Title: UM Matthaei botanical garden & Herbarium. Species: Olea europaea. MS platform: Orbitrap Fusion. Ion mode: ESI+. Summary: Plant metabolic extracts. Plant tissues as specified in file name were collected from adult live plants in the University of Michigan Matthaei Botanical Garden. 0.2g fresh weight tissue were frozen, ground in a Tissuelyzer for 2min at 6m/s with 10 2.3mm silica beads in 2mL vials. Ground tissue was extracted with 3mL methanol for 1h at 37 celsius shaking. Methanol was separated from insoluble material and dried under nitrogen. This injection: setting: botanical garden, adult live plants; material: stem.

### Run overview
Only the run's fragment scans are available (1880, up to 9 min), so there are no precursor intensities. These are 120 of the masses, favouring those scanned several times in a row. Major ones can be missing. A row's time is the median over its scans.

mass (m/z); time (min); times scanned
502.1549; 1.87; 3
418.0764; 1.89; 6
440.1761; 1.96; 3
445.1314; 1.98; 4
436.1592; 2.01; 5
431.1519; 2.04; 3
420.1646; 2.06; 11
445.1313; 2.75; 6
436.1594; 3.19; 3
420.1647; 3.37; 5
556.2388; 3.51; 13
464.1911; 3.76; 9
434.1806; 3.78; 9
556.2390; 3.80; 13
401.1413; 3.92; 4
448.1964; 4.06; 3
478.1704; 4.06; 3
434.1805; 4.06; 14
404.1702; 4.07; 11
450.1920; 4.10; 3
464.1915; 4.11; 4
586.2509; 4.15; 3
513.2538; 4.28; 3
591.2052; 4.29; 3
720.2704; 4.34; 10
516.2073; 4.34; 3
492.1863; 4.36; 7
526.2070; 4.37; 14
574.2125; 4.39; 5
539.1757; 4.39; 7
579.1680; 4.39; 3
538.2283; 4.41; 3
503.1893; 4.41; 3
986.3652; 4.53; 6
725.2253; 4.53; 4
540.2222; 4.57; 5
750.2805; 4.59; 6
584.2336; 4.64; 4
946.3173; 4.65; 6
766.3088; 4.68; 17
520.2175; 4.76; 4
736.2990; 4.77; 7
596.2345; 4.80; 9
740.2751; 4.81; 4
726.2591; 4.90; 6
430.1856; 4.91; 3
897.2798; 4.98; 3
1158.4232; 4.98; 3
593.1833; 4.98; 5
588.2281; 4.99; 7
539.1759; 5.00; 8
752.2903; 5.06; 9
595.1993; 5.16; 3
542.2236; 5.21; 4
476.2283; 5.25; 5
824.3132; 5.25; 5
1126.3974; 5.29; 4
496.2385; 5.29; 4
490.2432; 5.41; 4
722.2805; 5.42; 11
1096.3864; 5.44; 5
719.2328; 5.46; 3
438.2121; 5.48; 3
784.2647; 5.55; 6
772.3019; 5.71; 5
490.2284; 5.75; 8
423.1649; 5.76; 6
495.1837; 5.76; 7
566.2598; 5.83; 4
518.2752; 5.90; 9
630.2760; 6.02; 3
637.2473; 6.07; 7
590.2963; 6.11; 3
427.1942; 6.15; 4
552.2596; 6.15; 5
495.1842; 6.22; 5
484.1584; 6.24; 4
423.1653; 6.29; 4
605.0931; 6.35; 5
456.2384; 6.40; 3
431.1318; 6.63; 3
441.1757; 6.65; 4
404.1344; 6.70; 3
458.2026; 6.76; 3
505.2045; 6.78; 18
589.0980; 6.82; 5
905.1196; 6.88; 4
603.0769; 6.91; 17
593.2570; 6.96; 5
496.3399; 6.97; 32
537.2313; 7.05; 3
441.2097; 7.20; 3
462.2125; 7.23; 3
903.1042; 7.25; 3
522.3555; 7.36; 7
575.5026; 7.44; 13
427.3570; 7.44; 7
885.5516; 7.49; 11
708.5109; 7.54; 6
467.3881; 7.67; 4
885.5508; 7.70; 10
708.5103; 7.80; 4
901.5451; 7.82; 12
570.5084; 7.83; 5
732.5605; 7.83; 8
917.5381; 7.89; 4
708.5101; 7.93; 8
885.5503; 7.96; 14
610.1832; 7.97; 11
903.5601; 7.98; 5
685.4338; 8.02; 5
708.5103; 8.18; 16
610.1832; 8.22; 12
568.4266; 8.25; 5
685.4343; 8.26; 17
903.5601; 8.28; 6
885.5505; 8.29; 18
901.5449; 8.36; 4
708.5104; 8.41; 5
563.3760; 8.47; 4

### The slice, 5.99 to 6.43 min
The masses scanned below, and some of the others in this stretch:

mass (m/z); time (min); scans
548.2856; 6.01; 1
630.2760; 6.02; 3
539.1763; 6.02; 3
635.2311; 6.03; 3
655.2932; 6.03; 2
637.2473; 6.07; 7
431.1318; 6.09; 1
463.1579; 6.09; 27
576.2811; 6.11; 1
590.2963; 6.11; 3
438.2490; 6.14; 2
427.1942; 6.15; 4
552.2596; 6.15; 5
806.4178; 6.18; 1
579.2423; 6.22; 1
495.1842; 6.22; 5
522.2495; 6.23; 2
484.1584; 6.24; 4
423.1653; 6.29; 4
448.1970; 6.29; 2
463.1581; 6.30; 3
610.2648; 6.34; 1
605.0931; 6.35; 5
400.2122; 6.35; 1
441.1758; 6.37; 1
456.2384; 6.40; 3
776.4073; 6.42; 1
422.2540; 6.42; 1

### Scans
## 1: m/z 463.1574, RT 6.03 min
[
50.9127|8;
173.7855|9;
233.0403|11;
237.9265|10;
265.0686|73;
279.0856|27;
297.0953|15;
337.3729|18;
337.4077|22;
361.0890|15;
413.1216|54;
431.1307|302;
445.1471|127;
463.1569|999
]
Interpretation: Ion formula probably C21H28NaO10+. This scan alone may not settle the call. (p = 0.75).
Peak formulas, by exact mass:
- m/z 265.0686 C11H14NaO6+
- m/z 279.0856 C14H15O6+
- m/z 297.0953 C14H17O7+
- m/z 361.0890 C16H18NaO8+
- m/z 431.1307 C20H24NaO9+ (CH4O lost)
- m/z 445.1471 C21H26NaO9+ (H2O lost)
- m/z 463.1569 C21H28NaO10+ (precursor)

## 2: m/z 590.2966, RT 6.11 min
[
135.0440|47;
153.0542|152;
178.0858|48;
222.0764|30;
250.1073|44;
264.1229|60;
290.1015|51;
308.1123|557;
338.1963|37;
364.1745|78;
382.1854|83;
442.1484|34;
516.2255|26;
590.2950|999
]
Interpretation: Ion formula probably C31H44NO10+. Another ion of the same compound would help confirm this. (p = 0.57).
Peak formulas, by exact mass:
- m/z 135.0440 C8H7O2+
- m/z 153.0542 C8H9O3+
- m/z 178.0858 C10H12NO2+
- m/z 222.0764 C11H12NO4+
- m/z 250.1073 C13H16NO4+
- m/z 264.1229 C14H18NO4+
- m/z 290.1015 C15H16NO5+
- m/z 308.1123 C15H18NO6+
- m/z 338.1963 C18H28NO5+
- m/z 364.1745 C19H26NO6+
- m/z 382.1854 C19H28NO7+
- m/z 590.2950 C31H44NO10+ (precursor)

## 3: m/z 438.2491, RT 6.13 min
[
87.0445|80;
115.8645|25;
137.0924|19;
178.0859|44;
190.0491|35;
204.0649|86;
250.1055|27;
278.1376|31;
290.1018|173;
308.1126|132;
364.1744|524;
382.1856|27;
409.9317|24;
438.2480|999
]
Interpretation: Fragments with one fitting formula: 87.0445 C4H7O2+. Candidate ion formulas, none certain: C23H36NO7+ 0.35.

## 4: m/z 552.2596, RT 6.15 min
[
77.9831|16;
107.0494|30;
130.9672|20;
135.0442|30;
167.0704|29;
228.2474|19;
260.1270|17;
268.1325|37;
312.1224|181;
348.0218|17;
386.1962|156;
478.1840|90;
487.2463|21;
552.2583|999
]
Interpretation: Fragments with one fitting formula: 167.0704 C9H11O3+, 107.0494 C7H7O+. Candidate ion formulas, none certain: C31H38NO8+ 0.43.

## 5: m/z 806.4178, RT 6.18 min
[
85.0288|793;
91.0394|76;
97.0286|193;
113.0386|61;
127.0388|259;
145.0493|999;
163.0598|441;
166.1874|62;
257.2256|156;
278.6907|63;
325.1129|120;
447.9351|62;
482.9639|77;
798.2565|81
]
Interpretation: Fragments with one fitting formula: 163.0598 C6H11O5+, 145.0493 C6H9O4+, 127.0388 C6H7O3+, 113.0386 C9H5+, 97.0286 C5H5O2+, 91.0394 C3H7O3+, 85.0288 C4H5O2+. Often a marker: 163.0598 (hexose oxonium); isomers are possible.

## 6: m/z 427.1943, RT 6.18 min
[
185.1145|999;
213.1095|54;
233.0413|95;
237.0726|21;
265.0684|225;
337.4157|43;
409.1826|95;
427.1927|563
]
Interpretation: Candidate ion formulas, none certain: C19H32NaO9+ 0.68. If right, neutral C19H32O9, [M+Na]+. If C19H32NaO9+: assigned ions: 409.1826 C19H30NaO8+, 265.0684 C11H14NaO6+, 213.1095 C9H18NaO4+, 185.1145 C8H18NaO3+.

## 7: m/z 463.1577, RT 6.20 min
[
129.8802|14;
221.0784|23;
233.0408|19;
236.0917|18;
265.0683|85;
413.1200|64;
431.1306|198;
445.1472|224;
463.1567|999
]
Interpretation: Ion formula probably C21H28NaO10+. This scan alone may not settle the call. (p = 0.76).
Peak formulas, by exact mass:
- m/z 221.0784 C10H14NaO4+
- m/z 233.0408 C10H10NaO5+
- m/z 265.0683 C11H14NaO6+
- m/z 431.1306 C20H24NaO9+ (CH4O lost)
- m/z 445.1472 C21H26NaO9+ (H2O lost)
- m/z 463.1567 C21H28NaO10+ (precursor)

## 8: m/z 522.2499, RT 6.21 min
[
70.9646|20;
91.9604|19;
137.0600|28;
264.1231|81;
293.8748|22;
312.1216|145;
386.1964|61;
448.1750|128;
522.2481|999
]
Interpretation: Fragments with one fitting formula: 137.0600 C8H9O2+. Candidate ion formulas, none certain: C30H36NO7+ 0.13.

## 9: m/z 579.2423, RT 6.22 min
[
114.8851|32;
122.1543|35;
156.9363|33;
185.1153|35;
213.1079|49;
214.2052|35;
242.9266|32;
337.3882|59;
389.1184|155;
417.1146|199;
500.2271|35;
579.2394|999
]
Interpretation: Ion formula probably C27H40NaO12+. This scan alone may not settle the call.

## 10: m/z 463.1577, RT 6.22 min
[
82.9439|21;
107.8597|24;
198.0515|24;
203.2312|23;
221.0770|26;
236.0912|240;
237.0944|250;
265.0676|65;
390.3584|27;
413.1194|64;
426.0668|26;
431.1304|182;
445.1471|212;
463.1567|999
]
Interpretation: Likely formula C21H28O10 ([M+Na]+, ion C21H28NaO10+).

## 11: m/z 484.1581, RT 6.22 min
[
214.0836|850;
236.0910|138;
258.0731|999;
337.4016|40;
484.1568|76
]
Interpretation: Likely formula C23H27NO9 ([M+Na]+, ion C23H27NNaO9+). Another ion of the same compound would help confirm this. (p = 0.77).
Peak formulas, by exact mass:
- m/z 214.0836 C11H13NNaO2+
- m/z 236.0910 C12H14NO4+
- m/z 258.0731 C12H13NNaO4+
- m/z 484.1568 C23H27NNaO9+ (precursor)

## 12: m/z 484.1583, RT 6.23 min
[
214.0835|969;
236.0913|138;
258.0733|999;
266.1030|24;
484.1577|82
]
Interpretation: Likely formula C23H27NO9 ([M+Na]+, ion C23H27NNaO9+). Another ion of the same compound would help confirm this. (p = 0.72).
Peak formulas, by exact mass:
- m/z 214.0835 C11H13NNaO2+
- m/z 236.0913 C12H14NO4+
- m/z 258.0733 C12H13NNaO4+
- m/z 484.1577 C23H27NNaO9+ (precursor)

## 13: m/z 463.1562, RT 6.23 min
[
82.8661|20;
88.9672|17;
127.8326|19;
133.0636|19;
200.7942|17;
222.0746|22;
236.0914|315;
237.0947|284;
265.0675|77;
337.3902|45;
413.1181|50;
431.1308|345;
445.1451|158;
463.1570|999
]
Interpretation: Likely formula C21H28O10 ([M+Na]+, ion C21H28NaO10+).

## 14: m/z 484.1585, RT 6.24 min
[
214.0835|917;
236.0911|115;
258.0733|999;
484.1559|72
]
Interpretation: Ion formula probably C23H27NNaO9+. Another ion of the same compound would help confirm this. (p = 0.67).
Peak formulas, by exact mass:
- m/z 214.0835 C11H13NNaO2+
- m/z 236.0911 C12H14NO4+
- m/z 258.0733 C12H13NNaO4+
- m/z 484.1559 C23H27NNaO9+ (precursor)

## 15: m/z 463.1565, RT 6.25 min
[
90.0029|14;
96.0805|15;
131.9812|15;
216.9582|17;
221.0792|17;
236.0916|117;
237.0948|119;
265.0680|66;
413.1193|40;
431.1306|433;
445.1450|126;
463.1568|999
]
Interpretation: Likely formula C21H28O10 ([M+Na]+, ion C21H28NaO10+). (p = 0.75).
Peak formulas, by exact mass:
- m/z 265.0680 C11H14NaO6+
- m/z 431.1306 C20H24NaO9+ (CH4O lost)
- m/z 445.1450 C21H26NaO9+ (H2O lost)
- m/z 463.1568 C21H28NaO10+ (precursor)

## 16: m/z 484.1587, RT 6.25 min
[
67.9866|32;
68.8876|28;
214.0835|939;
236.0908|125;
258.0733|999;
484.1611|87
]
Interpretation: Ion formula probably C23H27NNaO9+. Another ion of the same compound would help confirm this. (p = 0.66).
Peak formulas, by exact mass:
- m/z 214.0835 C11H13NNaO2+
- m/z 236.0908 C12H14NO4+
- m/z 258.0733 C12H13NNaO4+
- m/z 484.1611 C23H27NNaO9+ (precursor)

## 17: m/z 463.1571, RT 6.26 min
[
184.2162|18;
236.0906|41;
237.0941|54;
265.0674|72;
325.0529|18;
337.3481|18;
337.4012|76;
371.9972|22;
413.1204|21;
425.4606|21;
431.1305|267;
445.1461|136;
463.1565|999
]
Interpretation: Likely formula C21H28O10 ([M+Na]+, ion C21H28NaO10+). (p = 0.73).
Peak formulas, by exact mass:
- m/z 265.0674 C11H14NaO6+
- m/z 325.0529 C12H14NaO9+
- m/z 431.1305 C20H24NaO9+ (CH4O lost)
- m/z 445.1461 C21H26NaO9+ (H2O lost)
- m/z 463.1565 C21H28NaO10+ (precursor)

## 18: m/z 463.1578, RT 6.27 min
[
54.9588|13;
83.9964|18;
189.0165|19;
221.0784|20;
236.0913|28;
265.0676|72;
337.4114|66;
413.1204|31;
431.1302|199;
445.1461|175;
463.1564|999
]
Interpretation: Ion formula probably C21H28NaO10+. This scan alone may not settle the call. (p = 0.76).
Peak formulas, by exact mass:
- m/z 189.0165 C8H6NaO4+
- m/z 221.0784 C10H14NaO4+
- m/z 265.0676 C11H14NaO6+
- m/z 431.1302 C20H24NaO9+ (CH4O lost)
- m/z 445.1461 C21H26NaO9+ (H2O lost)
- m/z 463.1564 C21H28NaO10+ (precursor)

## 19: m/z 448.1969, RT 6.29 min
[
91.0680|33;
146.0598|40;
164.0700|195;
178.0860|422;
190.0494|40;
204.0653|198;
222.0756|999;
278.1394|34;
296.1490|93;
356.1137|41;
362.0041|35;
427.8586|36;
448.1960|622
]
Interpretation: Candidate ion formulas, none certain: C23H30NO8+ 0.75. If C23H30NO8+: fragments: 296.1490 C15H22NO5+, 222.0756 C11H12NO4+, 204.0653 C11H10NO3+, 178.0860 C10H12NO2+, 164.0700 C9H10NO2+.

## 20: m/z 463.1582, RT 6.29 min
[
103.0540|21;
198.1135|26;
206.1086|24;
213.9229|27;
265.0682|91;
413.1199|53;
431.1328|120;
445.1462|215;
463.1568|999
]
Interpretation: Ion formula probably C21H28NaO10+. This scan alone may not settle the call. (p = 0.76).
Peak formulas, by exact mass:
- m/z 103.0540 C8H7+
- m/z 206.1086 C16H14+•
- m/z 265.0682 C11H14NaO6+
- m/z 445.1462 C21H26NaO9+ (H2O lost)
- m/z 463.1568 C21H28NaO10+ (precursor)

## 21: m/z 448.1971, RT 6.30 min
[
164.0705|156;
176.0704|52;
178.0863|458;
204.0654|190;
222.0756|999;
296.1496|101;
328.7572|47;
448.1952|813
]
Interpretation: Candidate ion formulas, none certain: C23H30NO8+ 0.53. If C23H30NO8+: peaks explained: 296.1496 C15H22NO5+, 222.0756 C11H12NO4+, 204.0654 C11H10NO3+, 178.0863 C10H12NO2+, 176.0704 C10H10NO2+, 164.0705 C9H10NO2+.

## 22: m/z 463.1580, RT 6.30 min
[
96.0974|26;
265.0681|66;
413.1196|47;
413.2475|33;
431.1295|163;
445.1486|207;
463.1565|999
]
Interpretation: Ion formula probably C21H28NaO10+. This scan alone may not settle the call. (p = 0.76).
Peak formulas, by exact mass:
- m/z 265.0681 C11H14NaO6+
- m/z 431.1295 C20H24NaO9+ (CH4O lost)
- m/z 463.1565 C21H28NaO10+ (precursor)

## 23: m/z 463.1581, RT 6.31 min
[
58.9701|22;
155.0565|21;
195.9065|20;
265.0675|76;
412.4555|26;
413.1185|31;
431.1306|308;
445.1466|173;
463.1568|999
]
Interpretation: Ion formula probably C21H28NaO10+. This scan alone may not settle the call. (p = 0.74).
Peak formulas, by exact mass:
- m/z 265.0675 C11H14NaO6+
- m/z 431.1306 C20H24NaO9+ (CH4O lost)
- m/z 445.1466 C21H26NaO9+ (H2O lost)
- m/z 463.1568 C21H28NaO10+ (precursor)

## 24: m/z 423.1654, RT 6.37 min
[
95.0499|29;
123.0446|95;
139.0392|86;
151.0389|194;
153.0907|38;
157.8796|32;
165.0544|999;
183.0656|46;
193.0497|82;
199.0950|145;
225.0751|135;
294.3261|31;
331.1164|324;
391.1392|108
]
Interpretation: The ion is C21H27O9+. (p = 0.94).
Peak formulas, by exact mass:
- m/z 123.0446 C7H7O2+
- m/z 139.0392 C7H7O3+
- m/z 151.0389 C8H7O3+
- m/z 165.0544 C9H9O3+
- m/z 183.0656 C9H11O4+
- m/z 193.0497 C10H9O4+
- m/z 225.0751 C11H13O5+
- m/z 331.1164 C18H19O6+ (C3H8O3 lost)
- m/z 391.1392 C20H23O8+ (CH4O lost)

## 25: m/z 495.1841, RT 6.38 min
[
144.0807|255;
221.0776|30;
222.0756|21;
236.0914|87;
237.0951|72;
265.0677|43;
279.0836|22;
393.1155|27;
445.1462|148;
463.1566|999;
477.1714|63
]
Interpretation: Likely formula C22H32O11 ([M+Na]+, ion C22H32NaO11+). This scan alone may not settle the call. (p = 0.77).
Peak formulas, by exact mass:
- m/z 265.0677 C11H14NaO6+
- m/z 463.1566 C21H28NaO10+ (CH4O lost)
- m/z 477.1714 C22H30NaO10+ (H2O lost)

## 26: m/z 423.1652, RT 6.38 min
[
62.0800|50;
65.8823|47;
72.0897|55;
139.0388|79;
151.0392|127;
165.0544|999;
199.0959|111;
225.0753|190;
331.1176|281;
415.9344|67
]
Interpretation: The ion is C21H27O9+. (p = 0.94).
Peak formulas, by exact mass:
- m/z 139.0388 C7H7O3+
- m/z 151.0392 C8H7O3+
- m/z 165.0544 C9H9O3+
- m/z 199.0959 C10H15O4+
- m/z 225.0753 C11H13O5+
- m/z 331.1176 C18H19O6+ (C3H8O3 lost)

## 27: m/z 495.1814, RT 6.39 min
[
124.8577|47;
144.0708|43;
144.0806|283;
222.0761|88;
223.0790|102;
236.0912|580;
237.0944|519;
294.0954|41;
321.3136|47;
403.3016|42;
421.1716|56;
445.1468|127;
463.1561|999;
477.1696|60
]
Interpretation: Ion formula probably C22H32NaO11+. This scan alone may not settle the call.

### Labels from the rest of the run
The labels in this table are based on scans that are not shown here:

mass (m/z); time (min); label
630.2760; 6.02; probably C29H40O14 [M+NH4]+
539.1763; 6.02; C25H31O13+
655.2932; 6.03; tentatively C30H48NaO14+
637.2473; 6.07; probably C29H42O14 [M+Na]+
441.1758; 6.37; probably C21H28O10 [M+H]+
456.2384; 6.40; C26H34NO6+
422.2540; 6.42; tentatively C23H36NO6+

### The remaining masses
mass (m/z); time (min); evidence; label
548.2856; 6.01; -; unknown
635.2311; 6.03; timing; probably [M+Na]+ of the molecule that gives 630.2760 (C29H40O14)
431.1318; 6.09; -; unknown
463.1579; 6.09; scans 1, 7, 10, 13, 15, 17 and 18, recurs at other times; probably C21H28O10 [M+Na]+ (perhaps background, or a peak's tail)
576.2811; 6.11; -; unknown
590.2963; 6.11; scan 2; tentatively C31H44NO10+
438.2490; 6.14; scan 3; unknown
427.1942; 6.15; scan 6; unknown
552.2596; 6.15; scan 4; unknown
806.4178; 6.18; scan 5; unknown
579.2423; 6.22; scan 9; tentatively C27H40NaO12+
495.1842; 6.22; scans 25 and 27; probably C22H32O11 [M+Na]+
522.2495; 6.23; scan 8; unknown
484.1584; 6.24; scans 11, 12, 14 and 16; probably C23H27NO9 [M+Na]+
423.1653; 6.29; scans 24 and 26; C21H27O9+
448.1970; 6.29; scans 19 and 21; unknown
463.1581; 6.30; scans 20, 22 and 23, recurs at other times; tentatively C21H28NaO10+ (perhaps background, or a peak's tail)
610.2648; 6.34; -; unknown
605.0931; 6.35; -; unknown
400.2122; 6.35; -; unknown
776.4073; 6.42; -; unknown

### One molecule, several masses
- At 6.02 min, 2 masses probably come from one molecule, C29H40O14: 630.2760 [M+NH4]+ and 635.2311 [M+Na]+.